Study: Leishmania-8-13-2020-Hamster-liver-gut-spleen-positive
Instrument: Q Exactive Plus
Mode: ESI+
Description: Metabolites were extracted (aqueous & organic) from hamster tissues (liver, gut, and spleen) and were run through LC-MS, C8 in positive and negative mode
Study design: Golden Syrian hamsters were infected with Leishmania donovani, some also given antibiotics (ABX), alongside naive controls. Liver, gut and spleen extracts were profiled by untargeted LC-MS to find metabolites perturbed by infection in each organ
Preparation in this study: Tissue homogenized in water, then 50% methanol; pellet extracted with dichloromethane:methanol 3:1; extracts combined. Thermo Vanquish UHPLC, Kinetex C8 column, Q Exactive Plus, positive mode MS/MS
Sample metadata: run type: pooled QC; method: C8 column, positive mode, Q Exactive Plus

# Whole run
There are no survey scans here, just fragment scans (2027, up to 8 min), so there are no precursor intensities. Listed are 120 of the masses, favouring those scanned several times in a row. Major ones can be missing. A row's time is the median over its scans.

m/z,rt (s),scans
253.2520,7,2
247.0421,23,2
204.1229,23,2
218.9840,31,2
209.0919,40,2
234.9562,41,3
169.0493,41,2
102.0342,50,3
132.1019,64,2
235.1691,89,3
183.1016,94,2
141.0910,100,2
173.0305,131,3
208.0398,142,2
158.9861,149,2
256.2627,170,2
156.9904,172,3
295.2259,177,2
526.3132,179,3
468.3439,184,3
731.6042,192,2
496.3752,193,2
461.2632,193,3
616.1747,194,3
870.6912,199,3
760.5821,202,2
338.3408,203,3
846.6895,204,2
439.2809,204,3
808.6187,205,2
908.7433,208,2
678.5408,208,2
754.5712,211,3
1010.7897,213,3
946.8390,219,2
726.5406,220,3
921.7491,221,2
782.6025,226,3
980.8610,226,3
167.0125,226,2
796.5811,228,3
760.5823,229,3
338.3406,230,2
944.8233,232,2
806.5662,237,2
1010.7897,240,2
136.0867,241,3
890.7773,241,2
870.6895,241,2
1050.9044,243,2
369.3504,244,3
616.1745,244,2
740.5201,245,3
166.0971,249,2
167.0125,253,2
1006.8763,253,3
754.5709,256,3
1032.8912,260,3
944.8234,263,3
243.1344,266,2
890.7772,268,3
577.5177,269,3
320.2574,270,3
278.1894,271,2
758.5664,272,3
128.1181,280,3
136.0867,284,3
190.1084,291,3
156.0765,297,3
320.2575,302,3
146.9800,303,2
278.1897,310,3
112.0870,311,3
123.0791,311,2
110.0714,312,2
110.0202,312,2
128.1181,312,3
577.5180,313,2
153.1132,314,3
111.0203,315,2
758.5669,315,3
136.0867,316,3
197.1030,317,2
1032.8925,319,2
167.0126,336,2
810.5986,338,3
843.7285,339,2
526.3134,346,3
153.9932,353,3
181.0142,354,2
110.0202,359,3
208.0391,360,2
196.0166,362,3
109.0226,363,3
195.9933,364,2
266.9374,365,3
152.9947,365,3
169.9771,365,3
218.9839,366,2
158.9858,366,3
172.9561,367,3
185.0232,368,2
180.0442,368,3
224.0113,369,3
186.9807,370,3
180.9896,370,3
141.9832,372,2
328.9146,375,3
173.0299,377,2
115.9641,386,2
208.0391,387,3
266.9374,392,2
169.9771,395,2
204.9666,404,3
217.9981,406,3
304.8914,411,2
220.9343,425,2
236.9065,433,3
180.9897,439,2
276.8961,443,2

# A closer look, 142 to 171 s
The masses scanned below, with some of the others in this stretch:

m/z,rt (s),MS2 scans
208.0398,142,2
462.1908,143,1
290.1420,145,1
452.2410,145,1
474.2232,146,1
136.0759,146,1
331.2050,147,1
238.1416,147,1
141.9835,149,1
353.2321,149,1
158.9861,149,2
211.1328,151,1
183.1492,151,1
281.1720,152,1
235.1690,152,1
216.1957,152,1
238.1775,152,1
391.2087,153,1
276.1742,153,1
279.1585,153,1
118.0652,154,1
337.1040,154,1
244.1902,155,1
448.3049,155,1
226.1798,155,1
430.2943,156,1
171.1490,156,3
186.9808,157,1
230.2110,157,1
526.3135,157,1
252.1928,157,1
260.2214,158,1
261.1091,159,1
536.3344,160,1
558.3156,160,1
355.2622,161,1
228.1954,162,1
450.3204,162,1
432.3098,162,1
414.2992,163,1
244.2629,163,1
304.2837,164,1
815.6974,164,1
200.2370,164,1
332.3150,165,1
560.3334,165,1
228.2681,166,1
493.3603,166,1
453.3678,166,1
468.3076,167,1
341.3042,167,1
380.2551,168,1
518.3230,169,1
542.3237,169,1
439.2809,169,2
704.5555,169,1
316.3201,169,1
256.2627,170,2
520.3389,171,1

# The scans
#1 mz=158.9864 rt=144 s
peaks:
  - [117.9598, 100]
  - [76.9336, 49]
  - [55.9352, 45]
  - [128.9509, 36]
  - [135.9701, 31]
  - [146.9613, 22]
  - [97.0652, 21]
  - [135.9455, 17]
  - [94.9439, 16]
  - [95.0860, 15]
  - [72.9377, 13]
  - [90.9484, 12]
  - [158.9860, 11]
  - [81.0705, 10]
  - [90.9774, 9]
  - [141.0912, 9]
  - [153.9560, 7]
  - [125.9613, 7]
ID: Reads as inorganic or metal-containing ion. (p = 0.80)

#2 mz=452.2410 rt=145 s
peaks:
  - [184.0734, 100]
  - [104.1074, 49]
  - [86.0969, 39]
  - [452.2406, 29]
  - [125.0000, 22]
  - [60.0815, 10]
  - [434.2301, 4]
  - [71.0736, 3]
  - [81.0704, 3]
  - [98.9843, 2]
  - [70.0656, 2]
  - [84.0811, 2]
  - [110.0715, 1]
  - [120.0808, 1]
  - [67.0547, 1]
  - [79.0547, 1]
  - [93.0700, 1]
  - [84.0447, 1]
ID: Likely formula C20H38NO8P ([M+H]+, ion C20H39NO8P+). (p = 0.85). Likely class: Glycerophospholipids.
Annotated peaks: 60.0815 C3H10N+ | 86.0969 C5H12N+ | 104.1074 C5H14NO+ | 125.0000 C2H6O4P+ | 184.0734 C5H15NO4P+ | 434.2301 C20H37NO7P+ (H2O lost) | 452.2406 C20H39NO8P+ (precursor)

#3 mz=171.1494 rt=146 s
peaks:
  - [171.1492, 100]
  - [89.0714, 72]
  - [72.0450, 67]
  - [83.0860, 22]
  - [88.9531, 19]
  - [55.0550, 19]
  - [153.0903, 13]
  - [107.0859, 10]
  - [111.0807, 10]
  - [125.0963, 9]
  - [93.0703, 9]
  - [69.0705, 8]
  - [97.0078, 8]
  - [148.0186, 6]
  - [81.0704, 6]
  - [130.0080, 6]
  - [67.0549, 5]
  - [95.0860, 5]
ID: Likely formula C9H18N2O ([M+H]+, ion C9H19N2O+). (p = 0.89).
Annotated peaks: 55.0550 C4H7+ | 67.0549 C5H7+ | 69.0705 C5H9+ | 72.0450 C3H6NO+ (C6H13N lost) | 81.0704 C6H9+ (C3H10N2O lost) | 83.0860 C6H11+ (C3H8N2O lost) | 89.0714 C3H9N2O+ (C6H10 lost) | 93.0703 C7H9+ | 95.0860 C7H11+ (C2H8N2O lost) | 107.0859 C8H11+ | 111.0807 C7H11O+ (C2H8N2 lost) | 125.0963 C8H13O+ (CH6N2 lost) | 171.1492 C9H19N2O+ (precursor)
Candidates for C9H18N2O [M+H]+, with the chance of each: 3-Cyclohexyl-1,1-dimethylurea, CN(C)C(=O)NC1CCCCC1 24% | other 76%

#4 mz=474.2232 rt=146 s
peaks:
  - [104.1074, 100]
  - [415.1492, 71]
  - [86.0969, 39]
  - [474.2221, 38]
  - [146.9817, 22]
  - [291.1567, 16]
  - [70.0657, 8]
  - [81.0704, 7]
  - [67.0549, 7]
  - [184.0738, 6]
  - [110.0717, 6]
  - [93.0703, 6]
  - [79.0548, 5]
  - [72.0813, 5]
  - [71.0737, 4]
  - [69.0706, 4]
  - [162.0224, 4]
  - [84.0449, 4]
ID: Comes out with scan 2, and together they fit one molecule, C20H38NO8P, as [M+H]+ there and [M+Na]+ here. Tentatively the lipid LPC 12:2;O (C20H38NO8P, [M+Na]+). (p = 0.73).
Annotated peaks: 67.0549 C5H7+ | 69.0706 C5H9+ | 70.0657 C4H8N+ | 72.0813 C4H10N+ | 79.0548 C6H7+ | 81.0704 C6H9+ | 84.0449 C4H6NO+ | 86.0969 C5H12N+ | 93.0703 C7H9+ | 104.1074 C5H14NO+ | 146.9817 C2H5NaO4P+ | 291.1567 C15H24NaO4+ | 415.1492 C17H29NaO8P+ (C3H9N lost) | 474.2221 C20H38NNaO8P+ (precursor)

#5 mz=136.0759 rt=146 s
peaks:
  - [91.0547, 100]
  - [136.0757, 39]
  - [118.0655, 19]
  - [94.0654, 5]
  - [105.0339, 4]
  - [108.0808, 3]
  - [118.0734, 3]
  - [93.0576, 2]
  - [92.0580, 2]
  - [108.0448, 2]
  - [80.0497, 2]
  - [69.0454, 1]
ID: Composition C8H10NO+; not identified further. (p = 1.00). Likely class: Benzene and substituted derivatives.
Annotated peaks: 91.0547 C7H7+ (CH3NO lost) | 94.0654 C6H8N+ (C2H2O lost) | 118.0655 C8H8N+ (H2O lost) | 136.0757 C8H10NO+ (precursor)

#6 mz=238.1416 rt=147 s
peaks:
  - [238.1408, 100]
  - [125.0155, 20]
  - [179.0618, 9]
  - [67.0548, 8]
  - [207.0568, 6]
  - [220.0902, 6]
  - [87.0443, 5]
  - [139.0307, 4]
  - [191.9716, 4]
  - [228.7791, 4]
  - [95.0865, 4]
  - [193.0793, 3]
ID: Small ions: 95.0865 C7H11+, 87.0443 C4H7O2+, 67.0548 C5H7+.

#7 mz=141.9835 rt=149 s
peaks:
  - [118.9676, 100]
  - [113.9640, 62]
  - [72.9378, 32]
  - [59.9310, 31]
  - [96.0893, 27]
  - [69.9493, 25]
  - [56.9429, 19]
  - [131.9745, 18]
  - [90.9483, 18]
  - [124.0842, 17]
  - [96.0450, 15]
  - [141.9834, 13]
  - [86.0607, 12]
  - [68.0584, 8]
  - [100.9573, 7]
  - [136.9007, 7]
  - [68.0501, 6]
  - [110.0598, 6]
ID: Reads as inorganic or metal-containing ion. (p = 0.80)

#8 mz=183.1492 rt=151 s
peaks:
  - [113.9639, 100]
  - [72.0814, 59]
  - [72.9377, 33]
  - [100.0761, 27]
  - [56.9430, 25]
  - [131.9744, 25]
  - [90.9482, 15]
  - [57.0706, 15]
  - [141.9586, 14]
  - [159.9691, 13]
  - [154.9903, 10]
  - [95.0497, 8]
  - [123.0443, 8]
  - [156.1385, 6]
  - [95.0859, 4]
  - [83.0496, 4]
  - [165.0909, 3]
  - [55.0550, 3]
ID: Reads as inorganic or metal-containing ion. (p = 0.80)

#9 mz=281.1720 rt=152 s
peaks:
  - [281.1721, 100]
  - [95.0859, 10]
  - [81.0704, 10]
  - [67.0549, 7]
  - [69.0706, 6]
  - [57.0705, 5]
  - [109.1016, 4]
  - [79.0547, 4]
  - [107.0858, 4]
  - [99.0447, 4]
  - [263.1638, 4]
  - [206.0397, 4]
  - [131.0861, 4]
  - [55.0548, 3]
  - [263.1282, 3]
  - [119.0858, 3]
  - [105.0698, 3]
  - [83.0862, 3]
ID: Tentative composition C14H26NaO4+. This spectrum alone may not be enough to confirm it. (p = 0.72).
Annotated peaks: 55.0548 C4H7+ | 57.0705 C4H9+ | 67.0549 C5H7+ | 69.0706 C5H9+ | 79.0547 C6H7+ | 81.0704 C6H9+ | 83.0862 C6H11+ | 95.0859 C7H11+ | 99.0447 C5H7O2+ | 105.0698 C8H9+ | 107.0858 C8H11+ | 109.1016 C8H13+ | 119.0858 C9H11+ | 131.0861 C10H11+ | 263.1638 C14H24NaO3+ (H2O lost) | 281.1721 C14H26NaO4+ (precursor)

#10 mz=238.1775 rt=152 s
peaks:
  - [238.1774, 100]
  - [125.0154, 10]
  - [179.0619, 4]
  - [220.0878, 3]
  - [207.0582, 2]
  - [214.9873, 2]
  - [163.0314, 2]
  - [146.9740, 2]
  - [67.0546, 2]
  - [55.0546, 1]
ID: Composition C12H25NNaO2+; not identified further. Another ion of the same compound would help confirm this.

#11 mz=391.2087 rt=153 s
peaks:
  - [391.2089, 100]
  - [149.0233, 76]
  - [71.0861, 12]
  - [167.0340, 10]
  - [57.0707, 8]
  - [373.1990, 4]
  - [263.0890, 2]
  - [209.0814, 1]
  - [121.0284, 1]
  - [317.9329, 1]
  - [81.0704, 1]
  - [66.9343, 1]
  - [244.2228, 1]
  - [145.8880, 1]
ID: Tentative composition C20H32NaO6+. This scan alone may not settle the call. (p = 0.83).
Annotated peaks: 57.0707 C4H9+ | 71.0861 C5H11+ | 149.0233 C8H5O3+ | 167.0340 C8H7O4+ | 373.1990 C20H30NaO5+ (H2O lost) | 391.2089 C20H32NaO6+ (precursor)

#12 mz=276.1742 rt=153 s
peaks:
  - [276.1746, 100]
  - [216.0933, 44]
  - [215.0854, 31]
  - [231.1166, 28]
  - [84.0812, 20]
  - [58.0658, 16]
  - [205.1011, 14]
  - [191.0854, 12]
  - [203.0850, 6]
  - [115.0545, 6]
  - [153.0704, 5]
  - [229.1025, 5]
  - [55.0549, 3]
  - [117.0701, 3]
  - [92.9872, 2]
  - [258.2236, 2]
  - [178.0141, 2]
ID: [M+H]+ of C20H21N, probably cyclobenzaprine, CN(C)CCC=C1c2ccccc2C=Cc2ccccc21. (p = 0.76). Likely class: Dibenzocycloheptenes.
Annotated peaks: 55.0549 C4H7+ | 58.0658 C3H8N+ dimethyliminium | 84.0812 C5H10N+ | 115.0545 C9H7+ | 117.0701 C9H9+ | 153.0704 C12H9+ | 191.0854 C15H11+ (C5H11N lost) | 205.1011 C16H13+ from *C=C1c2ccccc2C=Cc2ccccc21 | 216.0933 C17H12+• | 231.1166 C18H15+ (C2H7N lost) | 276.1746 C20H22N+ (precursor)
Candidates for C20H21N [M+H]+, with the chance of each: cyclobenzaprine, CN(C)CCC=C1c2ccccc2C=Cc2ccccc21 76% | other 24%

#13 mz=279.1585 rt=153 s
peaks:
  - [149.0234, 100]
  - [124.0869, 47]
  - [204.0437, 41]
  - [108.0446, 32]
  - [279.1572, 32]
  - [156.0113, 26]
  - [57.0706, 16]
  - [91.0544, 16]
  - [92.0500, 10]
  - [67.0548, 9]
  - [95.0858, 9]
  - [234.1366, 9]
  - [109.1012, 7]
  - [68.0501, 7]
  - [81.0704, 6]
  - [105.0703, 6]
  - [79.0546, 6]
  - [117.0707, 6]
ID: Composition C16H23O4+; not identified further.

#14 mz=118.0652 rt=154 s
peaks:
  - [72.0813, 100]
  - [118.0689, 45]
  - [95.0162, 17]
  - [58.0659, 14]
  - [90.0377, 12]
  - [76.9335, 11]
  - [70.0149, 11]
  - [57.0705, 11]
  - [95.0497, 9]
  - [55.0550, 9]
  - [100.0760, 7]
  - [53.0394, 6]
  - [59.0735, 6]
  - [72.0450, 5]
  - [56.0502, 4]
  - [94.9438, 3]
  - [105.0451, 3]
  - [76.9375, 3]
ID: Tentative composition C8H8N+. Possibly formed in the source. Some main peaks are unassigned, so the spectrum may be mixed.

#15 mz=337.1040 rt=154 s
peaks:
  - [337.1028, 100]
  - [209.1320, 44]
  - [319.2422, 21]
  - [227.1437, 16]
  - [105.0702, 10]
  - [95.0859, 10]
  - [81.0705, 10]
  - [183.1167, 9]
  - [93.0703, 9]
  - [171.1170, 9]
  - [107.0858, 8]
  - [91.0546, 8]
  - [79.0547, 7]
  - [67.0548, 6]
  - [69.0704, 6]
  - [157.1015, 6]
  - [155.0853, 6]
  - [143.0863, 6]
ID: Small ions: 171.1170 C13H15+, 157.1015 C12H13+, 155.0853 C12H11+, 143.0863 C11H11+, 107.0858 C8H11+, 105.0702 C8H9+, 95.0859 C7H11+, 93.0703 C7H9+, 91.0546 C7H7+, 81.0705 C6H9+, 79.0547 C6H7+, 69.0704 C5H9+, 67.0548 C5H7+. Often a marker: 91.0546 (benzyl or tropylium); isomers are possible.

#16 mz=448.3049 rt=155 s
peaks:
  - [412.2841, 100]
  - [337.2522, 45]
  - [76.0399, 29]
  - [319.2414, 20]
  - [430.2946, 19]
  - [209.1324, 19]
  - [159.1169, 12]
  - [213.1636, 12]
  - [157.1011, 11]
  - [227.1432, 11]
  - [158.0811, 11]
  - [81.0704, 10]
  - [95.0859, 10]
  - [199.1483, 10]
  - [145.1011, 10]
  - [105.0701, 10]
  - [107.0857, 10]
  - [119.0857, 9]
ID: Putatively glycocholic acid (C26H43NO6, [M+H-H2O]+): CC(CCC(=O)NCC(=O)O)C1CCC2C3C(O)CC4CC(O)CCC4(C)C3CC(O)C12C. Compound class: Lipids and lipid-like molecules > Steroids and steroid derivatives.
Annotated peaks: 76.0399 C2H6NO2+ | 81.0704 C6H9+ | 95.0859 C7H11+ | 105.0701 C8H9+ | 107.0857 C8H11+ | 119.0857 C9H11+ | 145.1011 C11H13+ | 157.1011 C12H13+ | 158.0811 C7H12NO3+ from *C(C)CCC(=O)NCC(=O)O | 159.1169 C12H15+ | 199.1483 C15H19+ | 209.1324 C16H17+ | 213.1636 C16H21+ | 227.1432 C16H19O+ | 319.2414 C24H31+ | 337.2522 C24H33O+ | 412.2841 C26H38NO3+ (2 H2O lost) | 430.2946 C26H40NO4+ (H2O lost)

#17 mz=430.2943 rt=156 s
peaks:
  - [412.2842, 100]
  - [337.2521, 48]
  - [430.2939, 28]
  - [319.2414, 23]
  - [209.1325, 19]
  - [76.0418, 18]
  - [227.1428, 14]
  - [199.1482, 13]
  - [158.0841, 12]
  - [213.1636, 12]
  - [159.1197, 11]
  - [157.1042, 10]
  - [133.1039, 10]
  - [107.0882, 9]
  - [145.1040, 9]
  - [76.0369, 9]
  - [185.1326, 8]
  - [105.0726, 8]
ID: Appears at about the same time as scan 16, and together they fit one molecule, C26H43NO6, as [M+H-H2O]+ there and [M+H-2H2O]+ here. So this ion is probably C26H40NO4+.
Annotated peaks: 185.1326 C14H17+ | 199.1482 C15H19+ | 209.1325 C16H17+ | 213.1636 C16H21+ | 227.1428 C16H19O+ | 319.2414 C24H31+ | 337.2521 C24H33O+ (C2H7NO3 lost) | 412.2842 C26H38NO3+ (H2O lost) | 430.2939 C26H40NO4+ (precursor)

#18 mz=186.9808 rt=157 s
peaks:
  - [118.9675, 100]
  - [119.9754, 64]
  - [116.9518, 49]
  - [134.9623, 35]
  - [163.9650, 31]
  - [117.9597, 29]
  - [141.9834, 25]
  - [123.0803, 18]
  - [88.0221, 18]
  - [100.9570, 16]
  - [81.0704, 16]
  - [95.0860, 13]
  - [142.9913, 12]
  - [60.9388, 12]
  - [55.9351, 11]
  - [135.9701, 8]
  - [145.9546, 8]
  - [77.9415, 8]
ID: Reads as inorganic or metal-containing ion. (p = 0.80)

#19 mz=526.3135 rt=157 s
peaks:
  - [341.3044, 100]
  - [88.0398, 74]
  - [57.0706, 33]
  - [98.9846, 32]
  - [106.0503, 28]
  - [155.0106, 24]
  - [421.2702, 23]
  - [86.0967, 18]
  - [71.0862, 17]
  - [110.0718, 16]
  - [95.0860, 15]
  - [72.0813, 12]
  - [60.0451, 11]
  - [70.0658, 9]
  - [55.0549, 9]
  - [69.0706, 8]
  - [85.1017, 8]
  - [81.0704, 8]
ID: [M+H]+ of LPS 18:0, C24H48NO9P. (p = 0.93).
Annotated peaks: 55.0549 C4H7+ | 57.0706 C4H9+ | 60.0451 C2H6NO+ | 69.0706 C5H9+ | 70.0658 C4H8N+ | 71.0862 C5H11+ | 72.0813 C4H10N+ | 81.0704 C6H9+ | 85.1017 C6H13+ | 86.0967 C5H12N+ | 88.0398 C3H6NO2+ | 95.0860 C7H11+ | 98.9846 H4O4P+ | 106.0503 C3H8NO3+ | 155.0106 C3H8O5P+ | 341.3044 C21H41O3+

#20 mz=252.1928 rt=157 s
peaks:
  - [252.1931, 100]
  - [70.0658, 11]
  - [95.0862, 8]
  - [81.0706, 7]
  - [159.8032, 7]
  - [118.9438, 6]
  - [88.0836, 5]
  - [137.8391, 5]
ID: Likely formula C13H27NO2 ([M+Na]+, ion C13H27NNaO2+). (p = 0.76). Likely class: Fatty Acyls. Another ion of the same compound would help confirm this.
Annotated peaks: 70.0658 C4H8N+ | 81.0706 C6H9+ | 95.0862 C7H11+ | 252.1931 C13H27NNaO2+ (precursor)

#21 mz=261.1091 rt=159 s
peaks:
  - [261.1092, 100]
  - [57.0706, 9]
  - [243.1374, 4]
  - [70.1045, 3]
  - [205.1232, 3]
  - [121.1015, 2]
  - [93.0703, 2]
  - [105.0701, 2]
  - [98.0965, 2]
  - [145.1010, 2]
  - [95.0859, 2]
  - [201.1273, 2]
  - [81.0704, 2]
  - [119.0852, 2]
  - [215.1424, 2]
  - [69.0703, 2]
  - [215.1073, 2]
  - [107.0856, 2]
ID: Tentative composition C13H18NaO4+. (p = 0.55).
Annotated peaks: 57.0706 C4H9+ | 69.0703 C5H9+ | 81.0704 C6H9+ | 93.0703 C7H9+ | 95.0859 C7H11+ | 105.0701 C8H9+ | 107.0856 C8H11+ | 119.0852 C9H11+ | 121.1015 C9H13+ | 145.1010 C11H13+ | 261.1092 C13H18NaO4+ (precursor)

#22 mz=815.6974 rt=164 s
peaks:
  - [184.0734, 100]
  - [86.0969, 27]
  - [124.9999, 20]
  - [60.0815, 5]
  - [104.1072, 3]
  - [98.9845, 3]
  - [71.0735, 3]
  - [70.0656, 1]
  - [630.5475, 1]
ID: Lipid: SM 42:1;O2 (C47H95N2O6P, [M+H]+).
Annotated peaks: 60.0815 C3H10N+ | 86.0969 C5H12N+ | 124.9999 C2H6O4P+ | 184.0734 C5H15NO4P+

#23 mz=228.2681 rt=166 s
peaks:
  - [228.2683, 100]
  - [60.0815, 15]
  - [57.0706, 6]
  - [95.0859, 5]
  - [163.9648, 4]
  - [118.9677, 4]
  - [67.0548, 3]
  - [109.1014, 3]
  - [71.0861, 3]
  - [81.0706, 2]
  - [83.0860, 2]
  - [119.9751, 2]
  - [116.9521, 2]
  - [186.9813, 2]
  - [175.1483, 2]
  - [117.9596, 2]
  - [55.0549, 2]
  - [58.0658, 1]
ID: Composition C15H34N+; not identified further.

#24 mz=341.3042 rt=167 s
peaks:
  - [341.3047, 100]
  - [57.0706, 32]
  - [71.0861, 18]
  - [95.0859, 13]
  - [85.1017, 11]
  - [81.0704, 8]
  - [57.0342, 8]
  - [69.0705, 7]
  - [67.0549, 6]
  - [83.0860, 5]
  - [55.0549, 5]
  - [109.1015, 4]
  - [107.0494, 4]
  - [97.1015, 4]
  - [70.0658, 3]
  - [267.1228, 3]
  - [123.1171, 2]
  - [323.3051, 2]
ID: The ion is best explained as C21H41O3+.
Annotated peaks: 55.0549 C4H7+ | 57.0342 C3H5O+ | 57.0706 C4H9+ | 67.0549 C5H7+ | 69.0705 C5H9+ | 71.0861 C5H11+ | 81.0704 C6H9+ | 83.0860 C6H11+ | 85.1017 C6H13+ | 95.0859 C7H11+ | 97.1015 C7H13+ | 107.0494 C7H7O+ | 109.1015 C8H13+ | 123.1171 C9H15+ | 341.3047 C21H41O3+ (precursor)

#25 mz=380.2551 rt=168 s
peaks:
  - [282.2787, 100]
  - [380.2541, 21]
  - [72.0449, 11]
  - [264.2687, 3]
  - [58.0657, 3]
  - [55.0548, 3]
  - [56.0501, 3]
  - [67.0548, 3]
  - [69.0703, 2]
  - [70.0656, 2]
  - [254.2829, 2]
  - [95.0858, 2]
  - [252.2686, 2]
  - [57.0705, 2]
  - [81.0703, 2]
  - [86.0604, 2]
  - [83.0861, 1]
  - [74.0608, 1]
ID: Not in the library, but it fragments like SPBP 17:0;O2 offset by +12.0000 = +C. 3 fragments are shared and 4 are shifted. That gives C18H38NO5P ([M+H]+). The formula is firmer than the structure.
Annotated peaks: 69.0703 C5H9+ | 72.0449 C3H6NO+ | 74.0608 C3H8NO+ | 81.0703 C6H9+ | 83.0861 C6H11+ | 86.0604 C4H8NO+ | 95.0858 C7H11+ | 252.2686 C17H34N+ | 282.2787 C18H36NO+ (H3PO4 lost) | 380.2541 C18H39NO5P+ (precursor)

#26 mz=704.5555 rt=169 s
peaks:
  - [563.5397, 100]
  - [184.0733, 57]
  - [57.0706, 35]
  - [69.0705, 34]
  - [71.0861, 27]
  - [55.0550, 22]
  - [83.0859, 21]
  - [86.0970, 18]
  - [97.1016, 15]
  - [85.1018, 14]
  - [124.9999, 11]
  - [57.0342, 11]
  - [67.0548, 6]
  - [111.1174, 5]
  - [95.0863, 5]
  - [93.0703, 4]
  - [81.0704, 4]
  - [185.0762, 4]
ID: Composition C39H79NO7P+; not identified further. (p = 0.93). Likely class: Glycerophospholipids.
Annotated peaks: 55.0550 C4H7+ | 57.0342 C3H5O+ | 57.0706 C4H9+ | 67.0548 C5H7+ | 69.0705 C5H9+ | 71.0861 C5H11+ | 83.0859 C6H11+ | 85.1018 C6H13+ | 86.0970 C5H12N+ | 93.0703 C7H9+ | 95.0863 C7H11+ | 97.1016 C7H13+ | 111.1174 C8H15+ | 124.9999 C2H6O4P+ | 184.0733 C5H15NO4P+ | 563.5397 C37H71O3+

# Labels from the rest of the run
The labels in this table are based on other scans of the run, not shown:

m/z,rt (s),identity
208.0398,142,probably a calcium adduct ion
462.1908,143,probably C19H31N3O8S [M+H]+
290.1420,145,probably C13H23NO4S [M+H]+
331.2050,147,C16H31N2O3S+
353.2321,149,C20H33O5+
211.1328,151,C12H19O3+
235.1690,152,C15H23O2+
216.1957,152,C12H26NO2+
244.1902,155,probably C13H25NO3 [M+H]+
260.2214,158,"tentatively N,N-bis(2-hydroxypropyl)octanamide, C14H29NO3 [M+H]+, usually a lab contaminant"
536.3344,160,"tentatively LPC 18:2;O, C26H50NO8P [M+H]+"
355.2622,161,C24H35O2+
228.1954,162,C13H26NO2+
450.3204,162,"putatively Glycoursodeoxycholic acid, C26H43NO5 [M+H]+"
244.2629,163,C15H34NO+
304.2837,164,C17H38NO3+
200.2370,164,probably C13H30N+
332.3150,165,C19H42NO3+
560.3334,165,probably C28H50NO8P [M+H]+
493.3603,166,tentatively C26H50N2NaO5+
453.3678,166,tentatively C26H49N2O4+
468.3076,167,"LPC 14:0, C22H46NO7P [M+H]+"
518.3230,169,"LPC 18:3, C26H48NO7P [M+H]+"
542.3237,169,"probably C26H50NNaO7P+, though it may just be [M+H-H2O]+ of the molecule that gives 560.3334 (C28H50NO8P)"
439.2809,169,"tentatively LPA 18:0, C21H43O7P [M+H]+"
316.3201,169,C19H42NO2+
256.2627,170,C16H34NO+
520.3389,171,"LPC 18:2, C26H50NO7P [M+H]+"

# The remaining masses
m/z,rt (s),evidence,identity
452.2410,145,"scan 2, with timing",probably [M+H]+ of the molecule that gives 474.2232 (tentatively LPC 12:2;O)
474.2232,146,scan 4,"tentatively LPC 12:2;O, C20H38NO8P [M+Na]+"
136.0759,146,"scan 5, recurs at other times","C8H10NO+ (perhaps background, or a peak's tail)"
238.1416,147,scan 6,not assigned
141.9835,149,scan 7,probably an inorganic or metal-containing ion
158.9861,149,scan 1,probably an inorganic or metal-containing ion
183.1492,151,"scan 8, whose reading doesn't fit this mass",not assigned
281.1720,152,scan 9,tentatively C14H26NaO4+
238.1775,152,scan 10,probably C12H25NNaO2+
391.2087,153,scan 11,tentatively C20H32NaO6+
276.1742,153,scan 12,"likely cyclobenzaprine, C20H21N [M+H]+"
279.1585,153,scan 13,probably C16H23O4+
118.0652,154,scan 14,tentatively C8H8N+ (the spectrum may be mixed)
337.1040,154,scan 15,not assigned
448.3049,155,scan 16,"putatively glycocholic acid, C26H43NO6 [M+H-H2O]+"
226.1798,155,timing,probably [M+H-H2O]+ of the molecule that gives 244.1902 (C13H25NO3)
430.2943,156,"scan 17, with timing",probably [M+H-2H2O]+ of the molecule that gives 448.3049 (putatively glycocholic acid)
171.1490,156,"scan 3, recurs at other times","probably C9H18N2O [M+H]+ (perhaps background, or a peak's tail)"
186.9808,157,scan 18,probably an inorganic or metal-containing ion
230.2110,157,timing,probably [M+H]+ of the molecule that gives 252.1928 (C13H27NO2)
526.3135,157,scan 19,"LPS 18:0, C24H48NO9P [M+H]+"
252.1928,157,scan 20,probably C13H27NO2 [M+Na]+
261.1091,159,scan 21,tentatively C13H18NaO4+
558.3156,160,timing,probably [M+Na]+ of the molecule that gives 536.3344 (tentatively LPC 18:2;O)
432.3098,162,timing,probably [M+H-H2O]+ of the molecule that gives 450.3204 (putatively Glycoursodeoxycholic acid)
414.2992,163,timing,probably [M+H-2H2O]+ of the molecule that gives 450.3204 (putatively Glycoursodeoxycholic acid)
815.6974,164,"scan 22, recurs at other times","SM 42:1;O2, C47H95N2O6P [M+H]+ (perhaps background, or a peak's tail)"
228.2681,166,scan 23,probably C15H34N+
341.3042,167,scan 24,C21H41O3+
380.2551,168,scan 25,probably C18H38NO5P [M+H]+
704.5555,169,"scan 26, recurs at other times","C39H79NO7P+ (perhaps background, or a peak's tail)"

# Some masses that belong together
- At 146 s, 2 masses probably come from one molecule, tentatively LPC 12:2;O (C20H38NO8P): 474.2232 [M+Na]+ and 452.2410 [M+H]+.
- At 155 s, 2 masses probably come from one molecule, C13H25NO3: 244.1902 [M+H]+ and 226.1798 [M+H-H2O]+.
- At 155 s, 2 masses probably come from one molecule, putatively glycocholic acid (C26H43NO6): 448.3049 [M+H-H2O]+ and 430.2943 [M+H-2H2O]+.
- At 157 s, 2 masses probably come from one molecule, C13H27NO2: 252.1928 [M+Na]+ and 230.2110 [M+H]+.
- At 160 s, 2 masses probably come from one molecule, tentatively LPC 18:2;O (C26H50NO8P): 536.3344 [M+H]+ and 558.3156 [M+Na]+.
- At 162 s, 3 masses probably come from one molecule, putatively Glycoursodeoxycholic acid (C26H43NO5): 450.3204 [M+H]+, 432.3098 [M+H-H2O]+ and 414.2992 [M+H-2H2O]+.